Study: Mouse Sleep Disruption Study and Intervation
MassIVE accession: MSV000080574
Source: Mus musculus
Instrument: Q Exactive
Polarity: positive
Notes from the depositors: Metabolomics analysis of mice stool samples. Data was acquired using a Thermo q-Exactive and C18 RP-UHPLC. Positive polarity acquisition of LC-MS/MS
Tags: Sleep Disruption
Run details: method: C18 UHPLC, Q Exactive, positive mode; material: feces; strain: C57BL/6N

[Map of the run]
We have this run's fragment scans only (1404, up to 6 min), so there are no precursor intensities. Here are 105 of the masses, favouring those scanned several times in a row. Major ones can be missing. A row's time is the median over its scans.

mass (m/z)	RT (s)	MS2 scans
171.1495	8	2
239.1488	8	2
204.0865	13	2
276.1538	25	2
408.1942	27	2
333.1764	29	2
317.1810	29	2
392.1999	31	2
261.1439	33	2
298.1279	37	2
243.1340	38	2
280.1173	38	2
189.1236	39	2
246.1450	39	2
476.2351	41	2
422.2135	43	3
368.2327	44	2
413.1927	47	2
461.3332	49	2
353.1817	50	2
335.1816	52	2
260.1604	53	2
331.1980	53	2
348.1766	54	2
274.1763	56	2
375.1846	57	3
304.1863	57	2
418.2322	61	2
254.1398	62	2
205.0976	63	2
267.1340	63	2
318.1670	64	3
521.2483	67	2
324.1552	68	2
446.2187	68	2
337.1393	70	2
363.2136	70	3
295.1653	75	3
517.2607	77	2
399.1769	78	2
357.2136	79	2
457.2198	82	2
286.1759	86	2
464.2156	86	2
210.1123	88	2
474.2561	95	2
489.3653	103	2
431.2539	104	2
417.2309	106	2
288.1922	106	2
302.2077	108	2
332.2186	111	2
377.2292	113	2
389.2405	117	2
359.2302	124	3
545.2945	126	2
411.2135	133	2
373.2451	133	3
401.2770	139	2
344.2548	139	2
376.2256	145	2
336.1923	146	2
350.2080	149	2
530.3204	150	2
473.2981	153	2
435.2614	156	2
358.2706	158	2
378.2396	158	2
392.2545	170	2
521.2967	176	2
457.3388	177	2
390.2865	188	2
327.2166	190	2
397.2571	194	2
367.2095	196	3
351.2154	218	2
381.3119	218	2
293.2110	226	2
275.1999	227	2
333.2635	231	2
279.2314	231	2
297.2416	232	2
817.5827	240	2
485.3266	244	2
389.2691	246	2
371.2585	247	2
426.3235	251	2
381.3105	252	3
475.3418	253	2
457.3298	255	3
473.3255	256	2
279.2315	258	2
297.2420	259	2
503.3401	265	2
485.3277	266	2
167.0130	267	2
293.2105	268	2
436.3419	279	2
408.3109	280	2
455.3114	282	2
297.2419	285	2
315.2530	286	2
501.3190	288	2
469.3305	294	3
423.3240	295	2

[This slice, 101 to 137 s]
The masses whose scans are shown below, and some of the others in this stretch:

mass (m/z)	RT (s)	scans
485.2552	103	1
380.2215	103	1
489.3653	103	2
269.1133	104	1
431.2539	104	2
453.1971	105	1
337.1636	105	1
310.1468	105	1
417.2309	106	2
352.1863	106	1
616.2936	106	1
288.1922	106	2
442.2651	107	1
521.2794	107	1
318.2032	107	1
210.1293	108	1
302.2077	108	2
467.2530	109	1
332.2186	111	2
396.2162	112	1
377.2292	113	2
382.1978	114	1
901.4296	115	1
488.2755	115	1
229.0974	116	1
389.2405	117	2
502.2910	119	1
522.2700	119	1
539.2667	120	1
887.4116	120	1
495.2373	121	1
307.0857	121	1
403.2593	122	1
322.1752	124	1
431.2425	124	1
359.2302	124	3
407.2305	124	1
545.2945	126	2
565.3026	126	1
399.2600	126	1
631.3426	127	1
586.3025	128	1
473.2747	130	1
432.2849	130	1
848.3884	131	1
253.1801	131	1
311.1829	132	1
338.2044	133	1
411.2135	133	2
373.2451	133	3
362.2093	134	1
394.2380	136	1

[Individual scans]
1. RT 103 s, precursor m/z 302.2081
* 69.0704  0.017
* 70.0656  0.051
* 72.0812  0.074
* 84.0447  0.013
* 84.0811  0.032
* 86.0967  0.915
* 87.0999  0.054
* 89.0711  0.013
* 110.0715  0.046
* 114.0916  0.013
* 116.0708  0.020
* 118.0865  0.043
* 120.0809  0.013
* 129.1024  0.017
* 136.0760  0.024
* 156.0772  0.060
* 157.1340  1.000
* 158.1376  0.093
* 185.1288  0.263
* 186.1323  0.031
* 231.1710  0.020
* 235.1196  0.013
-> Tentatively Ala-Ile-Val, CCC(C)C(NC(=O)C(C)N)C(=O)NC(C(=O)O)C(C)C or a related isomer (C14H27N3O4, [M+H]+). (p = 0.58).
Assigned peaks:
  185.1288: C9H17N2O2+ (loss of C5H11NO2)
  157.1340: C8H17N2O+ (loss of C6H11NO3)
  156.0772: C6H10N3O2+ (loss of C8H18O2)
  118.0865: C5H12NO2+ (loss of C9H16N2O2)
  110.0715: C5H8N3+ (loss of C9H20O4)
  86.0967: C5H12N+
  72.0812: C4H10N+
  70.0656: C4H8N+

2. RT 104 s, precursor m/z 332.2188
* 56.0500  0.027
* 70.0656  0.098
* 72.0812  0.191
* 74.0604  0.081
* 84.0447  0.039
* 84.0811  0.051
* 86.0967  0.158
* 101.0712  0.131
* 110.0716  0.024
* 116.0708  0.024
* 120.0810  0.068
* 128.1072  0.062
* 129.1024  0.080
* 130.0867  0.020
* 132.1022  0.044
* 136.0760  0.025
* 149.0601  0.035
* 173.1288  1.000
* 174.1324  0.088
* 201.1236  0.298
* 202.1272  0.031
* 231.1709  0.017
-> Ion C15H30N3O5+, likely [M+H]+ of C15H29N3O5; structure open. (p = 0.96).
Assigned peaks:
  201.1236: C9H17N2O3+ (loss of C6H13NO2)
  173.1288: C8H17N2O2+ (loss of C7H13NO3)
  132.1022: C6H14NO2+
  128.1072: C7H14NO+
  101.0712: C4H9N2O+
  86.0967: C5H12N+
  84.0811: C5H10N+
  74.0604: C3H8NO+
  72.0812: C4H10N+
  70.0656: C4H8N+
Structure candidates for C15H29N3O5 [M+H]+, most likely first:
  Thr-Val-Leu, CC(C)CC(NC(=O)C(NC(=O)C(N)C(C)O)C(C)C)C(=O)O: 0.20
  Thr-Val-Ile, CCC(C)C(NC(=O)C(NC(=O)C(N)C(C)O)C(C)C)C(=O)O: 0.14
  not listed: 0.66

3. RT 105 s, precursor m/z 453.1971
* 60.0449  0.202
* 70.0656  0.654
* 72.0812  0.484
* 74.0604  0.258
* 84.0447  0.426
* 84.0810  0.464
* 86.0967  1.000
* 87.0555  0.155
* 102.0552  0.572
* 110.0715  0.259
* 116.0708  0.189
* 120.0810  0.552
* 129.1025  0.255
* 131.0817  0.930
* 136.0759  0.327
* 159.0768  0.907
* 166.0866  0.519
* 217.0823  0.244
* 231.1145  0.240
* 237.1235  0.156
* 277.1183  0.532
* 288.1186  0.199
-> Ion formula probably C18H30N4NaO8+. This ion alone may not settle the call. (p = 0.55).
Assigned peaks:
  277.1183: C14H17N2O4+
  237.1235: C12H17N2O3+
  217.0823: C8H13N2O5+
  166.0866: C9H12NO2+
  159.0768: C6H11N2O3+
  136.0759: C8H10NO+
  131.0817: C5H11N2O2+
  116.0708: C5H10NO2+
  110.0715: C5H8N3+
  102.0552: C4H8NO2+
  87.0555: C3H7N2O+
  86.0967: C5H12N+
  84.0810: C5H10N+
  84.0447: C4H6NO+
  74.0604: C3H8NO+
  72.0812: C4H10N+
  70.0656: C4H8N+
  60.0449: C2H6NO+

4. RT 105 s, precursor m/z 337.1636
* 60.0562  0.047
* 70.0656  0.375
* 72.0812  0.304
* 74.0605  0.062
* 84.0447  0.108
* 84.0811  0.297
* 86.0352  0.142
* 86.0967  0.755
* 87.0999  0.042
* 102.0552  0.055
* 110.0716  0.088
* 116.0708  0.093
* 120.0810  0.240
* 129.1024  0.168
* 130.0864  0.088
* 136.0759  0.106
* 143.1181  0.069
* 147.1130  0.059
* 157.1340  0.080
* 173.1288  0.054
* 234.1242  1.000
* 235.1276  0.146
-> Reads as metal adduct ion. (p = 0.54)

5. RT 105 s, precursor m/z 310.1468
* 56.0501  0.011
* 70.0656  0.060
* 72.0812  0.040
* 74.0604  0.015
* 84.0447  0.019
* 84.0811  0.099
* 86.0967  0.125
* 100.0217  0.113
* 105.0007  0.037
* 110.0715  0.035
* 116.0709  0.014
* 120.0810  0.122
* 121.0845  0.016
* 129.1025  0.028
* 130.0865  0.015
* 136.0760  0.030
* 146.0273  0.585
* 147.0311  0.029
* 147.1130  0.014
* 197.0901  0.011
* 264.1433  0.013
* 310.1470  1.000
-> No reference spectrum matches. Formula candidates: C16H24NO3S+ 0.80. If right, neutral C16H23NO3S, [M+H]+. Assuming C16H24NO3S+: fragments: 146.0273 C5H8NO2S+, 136.0760 C8H10NO+, 105.0007 C3H5O2S+, 100.0217 C4H6NS+, 86.0967 C5H12N+, 84.0811 C5H10N+, 72.0812 C4H10N+, 70.0656 C4H8N+.

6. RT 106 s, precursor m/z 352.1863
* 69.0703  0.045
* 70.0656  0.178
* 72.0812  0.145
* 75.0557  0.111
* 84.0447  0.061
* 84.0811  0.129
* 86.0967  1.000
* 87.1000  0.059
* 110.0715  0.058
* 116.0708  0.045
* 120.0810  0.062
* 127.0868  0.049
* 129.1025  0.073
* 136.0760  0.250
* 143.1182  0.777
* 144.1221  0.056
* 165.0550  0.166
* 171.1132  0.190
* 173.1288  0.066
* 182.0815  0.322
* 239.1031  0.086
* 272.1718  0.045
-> Ion C17H26N3O5+, likely [M+H]+ of C17H25N3O5; structure open. (p = 1.00).
Assigned peaks:
  239.1031: C11H15N2O4+ (loss of C6H11NO)
  182.0815: C9H12NO3+ (loss of C8H14N2O2)
  173.1288: C8H17N2O2+ (loss of C9H9NO3)
  171.1132: C8H15N2O2+ (loss of C9H11NO3)
  165.0550: C9H9O3+ (loss of C8H17N3O2)
  143.1182: C7H15N2O+
  136.0760: C8H10NO+
  127.0868: C6H11N2O+
  116.0708: C5H10NO2+
  110.0715: C5H8N3+
  86.0967: C5H12N+
  84.0811: C5H10N+
  84.0447: C4H6NO+
  75.0557: C2H7N2O+
  72.0812: C4H10N+
  70.0656: C4H8N+
  69.0703: C5H9+
Structure candidates for C17H25N3O5 [M+H]+, most likely first:
  Gly-Leu-Tyr, CC(C)CC(NC(=O)CN)C(=O)NC(Cc1ccc(O)cc1)C(=O)O: 0.07
  Gly-Ile-Tyr, CCC(C)C(NC(=O)CN)C(=O)NC(Cc1ccc(O)cc1)C(=O)O: 0.06
  Ile-Gly-Tyr, CCC(C)C(N)C(=O)NCC(=O)NC(Cc1ccc(O)cc1)C(=O)O: 0.06
  Leu-Gly-Tyr, CC(C)CC(N)C(=O)NCC(=O)NC(Cc1ccc(O)cc1)C(=O)O: 0.05
  not listed: 0.76

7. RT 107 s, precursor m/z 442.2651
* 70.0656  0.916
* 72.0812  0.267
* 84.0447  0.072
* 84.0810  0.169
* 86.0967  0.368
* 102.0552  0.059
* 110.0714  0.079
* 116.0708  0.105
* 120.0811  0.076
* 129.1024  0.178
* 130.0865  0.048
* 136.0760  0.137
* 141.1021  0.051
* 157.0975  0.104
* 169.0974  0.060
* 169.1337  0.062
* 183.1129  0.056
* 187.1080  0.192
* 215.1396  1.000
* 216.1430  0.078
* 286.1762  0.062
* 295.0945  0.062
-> Ion formula probably C20H36N5O6+. This ion alone may not settle the call. (p = 0.79).
Assigned peaks:
  286.1762: C13H24N3O4+ (loss of C7H12N2O2)
  215.1396: C10H19N2O3+
  187.1080: C8H15N2O3+
  183.1129: C9H15N2O2+
  169.1337: C9H17N2O+
  169.0974: C8H13N2O2+
  157.0975: C7H13N2O2+
  141.1021: C7H13N2O+
  136.0760: C8H10NO+
  130.0865: C6H12NO2+
  116.0708: C5H10NO2+
  110.0714: C5H8N3+
  102.0552: C4H8NO2+
  86.0967: C5H12N+
  84.0810: C5H10N+
  84.0447: C4H6NO+
  72.0812: C4H10N+
  70.0656: C4H8N+

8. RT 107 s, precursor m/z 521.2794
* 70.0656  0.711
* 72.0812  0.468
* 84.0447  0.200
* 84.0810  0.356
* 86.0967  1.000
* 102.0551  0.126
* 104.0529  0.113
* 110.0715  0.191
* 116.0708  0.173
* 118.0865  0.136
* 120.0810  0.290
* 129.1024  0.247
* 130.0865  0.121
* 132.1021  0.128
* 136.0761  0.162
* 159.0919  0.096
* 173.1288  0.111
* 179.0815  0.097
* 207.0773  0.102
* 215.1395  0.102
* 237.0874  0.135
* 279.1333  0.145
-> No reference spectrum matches. Formula: undetermined. Fragments with one fitting formula: 159.0919 C10H11N2+, 136.0761 C8H10NO+, 118.0865 C5H12NO2+, 116.0708 C5H10NO2+, 102.0551 C4H8NO2+, 86.0967 C5H12N+, 84.0810 C5H10N+, 84.0447 C4H6NO+, 72.0812 C4H10N+, 70.0656 C4H8N+.

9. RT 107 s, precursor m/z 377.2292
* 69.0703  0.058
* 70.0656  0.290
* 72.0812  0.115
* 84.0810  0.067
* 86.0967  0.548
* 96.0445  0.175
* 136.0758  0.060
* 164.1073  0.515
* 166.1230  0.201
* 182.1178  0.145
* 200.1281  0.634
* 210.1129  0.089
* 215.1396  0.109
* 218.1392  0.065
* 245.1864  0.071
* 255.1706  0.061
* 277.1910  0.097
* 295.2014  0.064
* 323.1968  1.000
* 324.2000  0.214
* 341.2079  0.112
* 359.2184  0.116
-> Ion C17H33N2O7+, likely [M+H]+ of C17H32N2O7; structure open. (p = 0.90). Class: Carboxylic acids and derivatives.
Assigned peaks:
  359.2184: C17H31N2O6+ (loss of H2O)
  341.2079: C17H29N2O5+ (loss of 2 H2O)
  323.1968: C17H27N2O4+ (loss of 3 H2O)
  295.2014: C16H27N2O3+
  277.1910: C16H25N2O2+
  255.1706: C13H23N2O3+ (loss of C4H10O4)
  245.1864: C12H25N2O3+ (loss of C5H8O4)
  218.1392: C10H20NO4+ (loss of C7H13NO3)
  215.1396: C10H19N2O3+ (loss of C7H14O4)
  200.1281: C10H18NO3+ (loss of C7H15NO4)
  182.1178: C10H16NO2+ (loss of C7H17NO5)
  166.1230: C10H16NO+
  164.1073: C10H14NO+
  136.0758: C8H10NO+
  96.0445: C5H6NO+
  86.0967: C5H12N+
  84.0810: C5H10N+
  72.0812: C4H10N+
  70.0656: C4H8N+
  69.0703: C5H9+

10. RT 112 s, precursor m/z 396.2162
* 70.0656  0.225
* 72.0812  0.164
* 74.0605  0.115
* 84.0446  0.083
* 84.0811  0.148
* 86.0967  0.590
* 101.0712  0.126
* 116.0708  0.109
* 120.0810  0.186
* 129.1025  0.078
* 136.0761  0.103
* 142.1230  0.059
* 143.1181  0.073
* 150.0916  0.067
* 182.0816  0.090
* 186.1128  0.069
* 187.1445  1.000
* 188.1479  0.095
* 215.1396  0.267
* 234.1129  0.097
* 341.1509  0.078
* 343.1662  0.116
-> Ion C19H30N3O6+, likely [M+H]+ of C19H29N3O6; structure open. (p = 0.97).
Assigned peaks:
  343.1662: C19H23N2O4+ (loss of 2 H2O + NH3)
  234.1129: C13H16NO3+ (loss of C6H14N2O3)
  215.1396: C10H19N2O3+ (loss of C9H11NO3)
  187.1445: C9H19N2O2+
  186.1128: C9H16NO3+
  182.0816: C9H12NO3+
  150.0916: C9H12NO+
  143.1181: C7H15N2O+
  142.1230: C8H16NO+
  136.0761: C8H10NO+
  116.0708: C5H10NO2+
  101.0712: C4H9N2O+
  86.0967: C5H12N+
  84.0811: C5H10N+
  84.0446: C4H6NO+
  74.0605: C3H8NO+
  72.0812: C4H10N+
  70.0656: C4H8N+
Structure candidates for C19H29N3O6 [M+H]+, most likely first:
  Thr-Leu-Tyr, CC(C)CC(NC(=O)C(N)C(C)O)C(=O)NC(Cc1ccc(O)cc1)C(=O)O: 0.27
  Thr-Ile-Tyr, CCC(C)C(NC(=O)C(N)C(C)O)C(=O)NC(Cc1ccc(O)cc1)C(=O)O: 0.11
  not listed: 0.62

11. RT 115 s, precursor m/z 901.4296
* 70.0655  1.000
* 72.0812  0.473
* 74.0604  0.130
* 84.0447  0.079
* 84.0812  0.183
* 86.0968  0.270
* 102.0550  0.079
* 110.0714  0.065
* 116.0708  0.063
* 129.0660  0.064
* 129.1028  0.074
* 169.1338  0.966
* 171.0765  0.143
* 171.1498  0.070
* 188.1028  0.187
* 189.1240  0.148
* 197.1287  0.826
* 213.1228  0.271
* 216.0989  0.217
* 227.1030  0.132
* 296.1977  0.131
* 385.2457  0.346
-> Ion formula probably C37H61N10O16+. (p = 0.57).
Assigned peaks:
  296.1977: C15H26N3O3+
  213.1228: C10H17N2O3+
  197.1287: C10H17N2O2+
  189.1240: C8H17N2O3+
  188.1028: C7H14N3O3+
  171.1498: C9H19N2O+
  171.0765: C7H11N2O3+
  169.1338: C9H17N2O+
  129.0660: C5H9N2O2+
  116.0708: C5H10NO2+
  110.0714: C5H8N3+
  102.0550: C4H8NO2+
  86.0968: C5H12N+
  84.0812: C5H10N+
  84.0447: C4H6NO+
  74.0604: C3H8NO+
  72.0812: C4H10N+
  70.0655: C4H8N+

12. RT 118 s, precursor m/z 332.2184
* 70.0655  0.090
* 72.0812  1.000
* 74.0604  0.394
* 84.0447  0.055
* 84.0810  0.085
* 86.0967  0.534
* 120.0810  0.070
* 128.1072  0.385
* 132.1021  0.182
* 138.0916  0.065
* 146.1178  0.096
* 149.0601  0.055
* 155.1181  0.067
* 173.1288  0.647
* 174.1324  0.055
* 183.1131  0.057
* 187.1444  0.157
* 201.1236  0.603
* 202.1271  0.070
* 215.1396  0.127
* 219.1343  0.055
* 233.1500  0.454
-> Ion C15H30N3O5+, likely [M+H]+ of C15H29N3O5; structure open. (p = 0.98).
Assigned peaks:
  233.1500: C10H21N2O4+ (loss of C5H9NO)
  219.1343: C9H19N2O4+ (loss of C6H11NO)
  215.1396: C10H19N2O3+ (loss of C5H11NO2)
  201.1236: C9H17N2O3+ (loss of C6H13NO2)
  187.1444: C9H19N2O2+ (loss of C6H11NO3)
  183.1131: C9H15N2O2+ (loss of C6H15NO3)
  173.1288: C8H17N2O2+ (loss of C7H13NO3)
  155.1181: C8H15N2O+ (loss of C7H15NO4)
  149.0601: C9H9O2+
  146.1178: C7H16NO2+ (loss of C8H14N2O3)
  138.0916: C8H12NO+ (loss of C7H18N2O4)
  132.1021: C6H14NO2+
  128.1072: C7H14NO+
  86.0967: C5H12N+
  84.0810: C5H10N+
  84.0447: C4H6NO+
  74.0604: C3H8NO+
  72.0812: C4H10N+
  70.0655: C4H8N+
Structure candidates for C15H29N3O5 [M+H]+, most likely first:
  Leu-Thr-Val, CC(C)CC(N)C(=O)NC(C(=O)NC(C(=O)O)C(C)C)C(C)O: 0.07
  Val-Thr-Leu, CC(C)CC(NC(=O)C(NC(=O)C(N)C(C)C)C(C)O)C(=O)O: 0.07
  not listed: 0.86

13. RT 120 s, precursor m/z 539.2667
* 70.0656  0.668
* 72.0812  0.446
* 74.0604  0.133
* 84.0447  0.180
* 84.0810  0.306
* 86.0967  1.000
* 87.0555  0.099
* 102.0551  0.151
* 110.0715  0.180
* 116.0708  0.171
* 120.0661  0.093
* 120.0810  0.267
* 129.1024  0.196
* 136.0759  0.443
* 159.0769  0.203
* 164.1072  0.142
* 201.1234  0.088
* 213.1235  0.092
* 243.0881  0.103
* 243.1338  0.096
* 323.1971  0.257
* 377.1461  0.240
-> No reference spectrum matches. Formula: undetermined. Fragments with one fitting formula: 116.0708 C5H10NO2+, 102.0551 C4H8NO2+, 87.0555 C3H7N2O+, 86.0967 C5H12N+, 84.0810 C5H10N+, 84.0447 C4H6NO+, 74.0604 C3H8NO+, 72.0812 C4H10N+, 70.0656 C4H8N+.

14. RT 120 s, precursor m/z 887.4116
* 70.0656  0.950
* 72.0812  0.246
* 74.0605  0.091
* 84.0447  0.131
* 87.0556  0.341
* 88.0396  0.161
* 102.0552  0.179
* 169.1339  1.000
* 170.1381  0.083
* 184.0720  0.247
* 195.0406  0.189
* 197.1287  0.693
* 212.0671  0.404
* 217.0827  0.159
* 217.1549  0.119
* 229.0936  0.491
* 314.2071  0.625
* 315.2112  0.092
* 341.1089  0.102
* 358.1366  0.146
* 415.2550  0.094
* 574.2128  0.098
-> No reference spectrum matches. Formula: undetermined. Fragments with one fitting formula: 102.0552 C4H8NO2+, 88.0396 C3H6NO2+, 87.0556 C3H7N2O+, 84.0447 C4H6NO+, 74.0605 C3H8NO+, 72.0812 C4H10N+, 70.0656 C4H8N+.

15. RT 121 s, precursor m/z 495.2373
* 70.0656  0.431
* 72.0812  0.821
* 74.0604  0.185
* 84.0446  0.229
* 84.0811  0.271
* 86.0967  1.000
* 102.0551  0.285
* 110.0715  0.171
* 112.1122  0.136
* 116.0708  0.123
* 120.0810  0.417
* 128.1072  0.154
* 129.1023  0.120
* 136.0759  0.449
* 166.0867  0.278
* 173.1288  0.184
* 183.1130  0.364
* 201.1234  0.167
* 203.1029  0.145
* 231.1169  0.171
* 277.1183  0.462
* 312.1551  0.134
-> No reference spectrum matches. Formula: undetermined. Fragments with one fitting formula: 116.0708 C5H10NO2+, 112.1122 C7H14N+, 102.0551 C4H8NO2+, 86.0967 C5H12N+, 84.0811 C5H10N+, 84.0446 C4H6NO+, 74.0604 C3H8NO+, 72.0812 C4H10N+, 70.0656 C4H8N+.

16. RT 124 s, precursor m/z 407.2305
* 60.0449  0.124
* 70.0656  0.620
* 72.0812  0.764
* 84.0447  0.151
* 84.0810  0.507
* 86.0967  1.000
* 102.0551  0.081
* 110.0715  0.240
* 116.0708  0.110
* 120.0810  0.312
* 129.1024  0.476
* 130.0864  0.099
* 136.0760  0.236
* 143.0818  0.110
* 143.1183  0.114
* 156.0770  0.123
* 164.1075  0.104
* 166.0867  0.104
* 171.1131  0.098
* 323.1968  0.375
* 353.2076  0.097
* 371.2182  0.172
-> Ion C20H31N4O5+, likely [M+H]+ of C20H30N4O5; structure open. (p = 0.86).
Assigned peaks:
  353.2076: C18H29N2O5+ (loss of C2H2N2)
  323.1968: C17H27N2O4+ (loss of C3H4N2O)
  171.1131: C8H15N2O2+
  166.0867: C9H12NO2+
  164.1075: C10H14NO+
  156.0770: C6H10N3O2+
  143.1183: C7H15N2O+
  143.0818: C6H11N2O2+
  136.0760: C8H10NO+
  130.0864: C6H12NO2+
  116.0708: C5H10NO2+
  110.0715: C5H8N3+
  102.0551: C4H8NO2+
  86.0967: C5H12N+
  84.0810: C5H10N+
  84.0447: C4H6NO+
  72.0812: C4H10N+
  70.0656: C4H8N+
  60.0449: C2H6NO+
Structure candidates for C20H30N4O5 [M+H]+, most likely first:
  Gln-Ile-Phe, CCC(C)C(NC(=O)C(N)CCC(N)=O)C(=O)NC(Cc1ccccc1)C(=O)O: 0.08
  Leu-Gln-Phe, CC(C)CC(N)C(=O)NC(CCC(N)=O)C(=O)NC(Cc1ccccc1)C(=O)O: 0.05
  Ile-Gln-Phe, CCC(C)C(N)C(=O)NC(CCC(N)=O)C(=O)NC(Cc1ccccc1)C(=O)O: 0.04
  not listed: 0.83

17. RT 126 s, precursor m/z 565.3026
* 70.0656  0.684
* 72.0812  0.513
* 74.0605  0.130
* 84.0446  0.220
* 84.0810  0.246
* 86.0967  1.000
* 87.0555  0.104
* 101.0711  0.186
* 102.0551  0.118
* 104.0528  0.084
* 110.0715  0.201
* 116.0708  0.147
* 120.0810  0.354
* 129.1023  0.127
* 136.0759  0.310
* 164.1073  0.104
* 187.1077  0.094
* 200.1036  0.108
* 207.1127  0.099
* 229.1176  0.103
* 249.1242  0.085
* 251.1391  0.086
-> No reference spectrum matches. Formula: undetermined. Fragments with one fitting formula: 116.0708 C5H10NO2+, 102.0551 C4H8NO2+, 101.0711 C4H9N2O+, 87.0555 C3H7N2O+, 86.0967 C5H12N+, 84.0810 C5H10N+, 84.0446 C4H6NO+, 74.0605 C3H8NO+, 72.0812 C4H10N+, 70.0656 C4H8N+.

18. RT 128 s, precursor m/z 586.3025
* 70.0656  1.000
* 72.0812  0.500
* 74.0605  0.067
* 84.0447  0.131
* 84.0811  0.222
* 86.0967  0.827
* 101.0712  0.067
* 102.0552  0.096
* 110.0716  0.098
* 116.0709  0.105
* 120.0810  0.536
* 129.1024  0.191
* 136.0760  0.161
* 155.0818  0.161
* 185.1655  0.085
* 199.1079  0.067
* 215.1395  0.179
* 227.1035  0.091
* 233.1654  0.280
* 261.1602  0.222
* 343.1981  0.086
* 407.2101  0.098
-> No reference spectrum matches. Formula: undetermined. Fragments with one fitting formula: 155.0818 C7H11N2O2+, 116.0709 C5H10NO2+, 102.0552 C4H8NO2+, 101.0712 C4H9N2O+, 86.0967 C5H12N+, 84.0811 C5H10N+, 84.0447 C4H6NO+, 74.0605 C3H8NO+, 72.0812 C4H10N+, 70.0656 C4H8N+.

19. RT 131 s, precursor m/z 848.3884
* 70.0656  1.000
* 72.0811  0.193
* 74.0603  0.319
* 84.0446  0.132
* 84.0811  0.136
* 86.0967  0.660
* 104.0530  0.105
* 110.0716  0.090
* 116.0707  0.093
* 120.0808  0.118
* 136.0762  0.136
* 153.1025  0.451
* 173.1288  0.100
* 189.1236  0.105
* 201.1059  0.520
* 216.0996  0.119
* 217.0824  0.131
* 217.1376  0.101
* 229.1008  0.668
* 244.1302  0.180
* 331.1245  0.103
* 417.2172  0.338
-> Ion formula probably C34H58N9O14S+. (p = 0.69).
Assigned peaks:
  217.1376: C10H21N2OS+
  189.1236: C8H17N2O3+
  173.1288: C8H17N2O2+
  153.1025: C8H13N2O+
  136.0762: C8H10NO+
  116.0707: C5H10NO2+
  110.0716: C5H8N3+
  104.0530: C4H10NS+
  86.0967: C5H12N+
  84.0811: C5H10N+
  84.0446: C4H6NO+
  74.0603: C3H8NO+
  72.0811: C4H10N+
  70.0656: C4H8N+

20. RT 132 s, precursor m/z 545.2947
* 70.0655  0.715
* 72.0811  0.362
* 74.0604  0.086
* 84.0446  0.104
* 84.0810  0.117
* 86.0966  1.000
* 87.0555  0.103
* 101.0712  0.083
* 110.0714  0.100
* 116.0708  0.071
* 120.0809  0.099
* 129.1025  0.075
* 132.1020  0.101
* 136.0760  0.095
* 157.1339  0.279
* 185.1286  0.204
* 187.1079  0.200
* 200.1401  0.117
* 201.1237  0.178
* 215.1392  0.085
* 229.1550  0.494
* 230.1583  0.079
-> Ion formula probably C23H41N6O9+. This scan alone may not settle the call. (p = 0.73).
Assigned peaks:
  229.1550: C11H21N2O3+
  215.1392: C10H19N2O3+
  201.1237: C9H17N2O3+
  200.1401: C9H18N3O2+
  187.1079: C8H15N2O3+
  185.1286: C9H17N2O2+
  157.1339: C8H17N2O+
  136.0760: C8H10NO+
  132.1020: C6H14NO2+
  116.0708: C5H10NO2+
  110.0714: C5H8N3+
  101.0712: C4H9N2O+
  87.0555: C3H7N2O+
  86.0966: C5H12N+
  84.0810: C5H10N+
  84.0446: C4H6NO+
  74.0604: C3H8NO+
  72.0811: C4H10N+
  70.0655: C4H8N+

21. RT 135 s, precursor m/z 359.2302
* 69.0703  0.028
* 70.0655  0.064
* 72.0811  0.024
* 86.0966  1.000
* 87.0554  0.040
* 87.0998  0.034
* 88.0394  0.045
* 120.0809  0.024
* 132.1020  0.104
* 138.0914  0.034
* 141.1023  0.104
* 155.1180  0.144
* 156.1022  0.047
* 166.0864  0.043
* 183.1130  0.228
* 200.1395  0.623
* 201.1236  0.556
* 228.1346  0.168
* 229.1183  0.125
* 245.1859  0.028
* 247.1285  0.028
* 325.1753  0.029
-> Tentatively Asn-Leu-Ile, CCC(C)C(NC(=O)C(CC(C)C)NC(=O)C(N)CC(N)=O)C(=O)O or a related isomer (C16H30N4O5, [M+H]+). (p = 0.52).
Assigned peaks:
  229.1183: C10H17N2O4+ (loss of C6H14N2O)
  228.1346: C10H18N3O3+ (loss of C6H13NO2)
  201.1236: C9H17N2O3+ (loss of C7H14N2O2)
  200.1395: C9H18N3O2+ (loss of C7H13NO3)
  183.1130: C9H15N2O2+ (loss of C7H16N2O3)
  166.0864: C9H12NO2+ (loss of C7H19N3O3)
  156.1022: C8H14NO2+
  155.1180: C8H15N2O+
  141.1023: C7H13N2O+
  132.1020: C6H14NO2+
  88.0394: C3H6NO2+
  87.0554: C3H7N2O+
  86.0966: C5H12N+
  70.0655: C4H8N+

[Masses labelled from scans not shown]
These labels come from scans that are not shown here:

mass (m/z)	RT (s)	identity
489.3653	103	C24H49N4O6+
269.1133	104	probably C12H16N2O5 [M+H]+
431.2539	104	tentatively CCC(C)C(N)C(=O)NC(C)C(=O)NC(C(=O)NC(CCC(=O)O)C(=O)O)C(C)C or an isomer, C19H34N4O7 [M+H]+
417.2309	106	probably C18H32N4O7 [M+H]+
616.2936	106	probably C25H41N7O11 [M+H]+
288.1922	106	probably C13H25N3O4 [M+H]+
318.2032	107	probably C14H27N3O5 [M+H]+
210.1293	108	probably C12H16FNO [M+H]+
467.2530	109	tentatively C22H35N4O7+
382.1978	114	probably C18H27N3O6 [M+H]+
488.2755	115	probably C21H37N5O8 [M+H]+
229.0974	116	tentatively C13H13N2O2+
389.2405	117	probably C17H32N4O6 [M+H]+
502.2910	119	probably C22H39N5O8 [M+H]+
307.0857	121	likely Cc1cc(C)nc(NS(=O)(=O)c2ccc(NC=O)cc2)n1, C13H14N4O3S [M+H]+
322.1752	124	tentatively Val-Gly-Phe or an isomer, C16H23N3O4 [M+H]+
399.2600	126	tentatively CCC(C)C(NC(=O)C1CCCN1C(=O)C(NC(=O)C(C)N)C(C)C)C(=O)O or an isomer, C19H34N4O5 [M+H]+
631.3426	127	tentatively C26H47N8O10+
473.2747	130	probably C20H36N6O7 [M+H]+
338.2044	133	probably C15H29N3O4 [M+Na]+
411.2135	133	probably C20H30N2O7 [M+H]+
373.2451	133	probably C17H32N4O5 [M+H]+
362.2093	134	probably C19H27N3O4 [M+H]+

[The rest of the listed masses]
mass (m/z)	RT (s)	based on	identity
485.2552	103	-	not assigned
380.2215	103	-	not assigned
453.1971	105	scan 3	tentatively C18H30N4NaO8+
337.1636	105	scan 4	probably a metal adduct ion
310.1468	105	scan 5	not assigned
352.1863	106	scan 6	probably C17H25N3O5 [M+H]+
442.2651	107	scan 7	tentatively C20H36N5O6+
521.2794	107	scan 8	not assigned
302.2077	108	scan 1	tentatively Ala-Ile-Val or an isomer, C14H27N3O4 [M+H]+
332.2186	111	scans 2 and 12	probably C15H29N3O5 [M+H]+
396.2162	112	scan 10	probably C19H29N3O6 [M+H]+
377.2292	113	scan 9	probably C17H32N2O7 [M+H]+
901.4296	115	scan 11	tentatively C37H61N10O16+
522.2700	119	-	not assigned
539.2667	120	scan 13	not assigned
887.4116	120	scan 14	not assigned
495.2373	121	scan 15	not assigned
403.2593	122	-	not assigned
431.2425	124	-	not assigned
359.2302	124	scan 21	tentatively Asn-Leu-Ile or an isomer, C16H30N4O5 [M+H]+
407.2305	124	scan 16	probably C20H30N4O5 [M+H]+
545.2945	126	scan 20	tentatively C23H41N6O9+
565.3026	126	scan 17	not assigned
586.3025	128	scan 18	not assigned
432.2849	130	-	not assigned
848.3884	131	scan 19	tentatively C34H58N9O14S+
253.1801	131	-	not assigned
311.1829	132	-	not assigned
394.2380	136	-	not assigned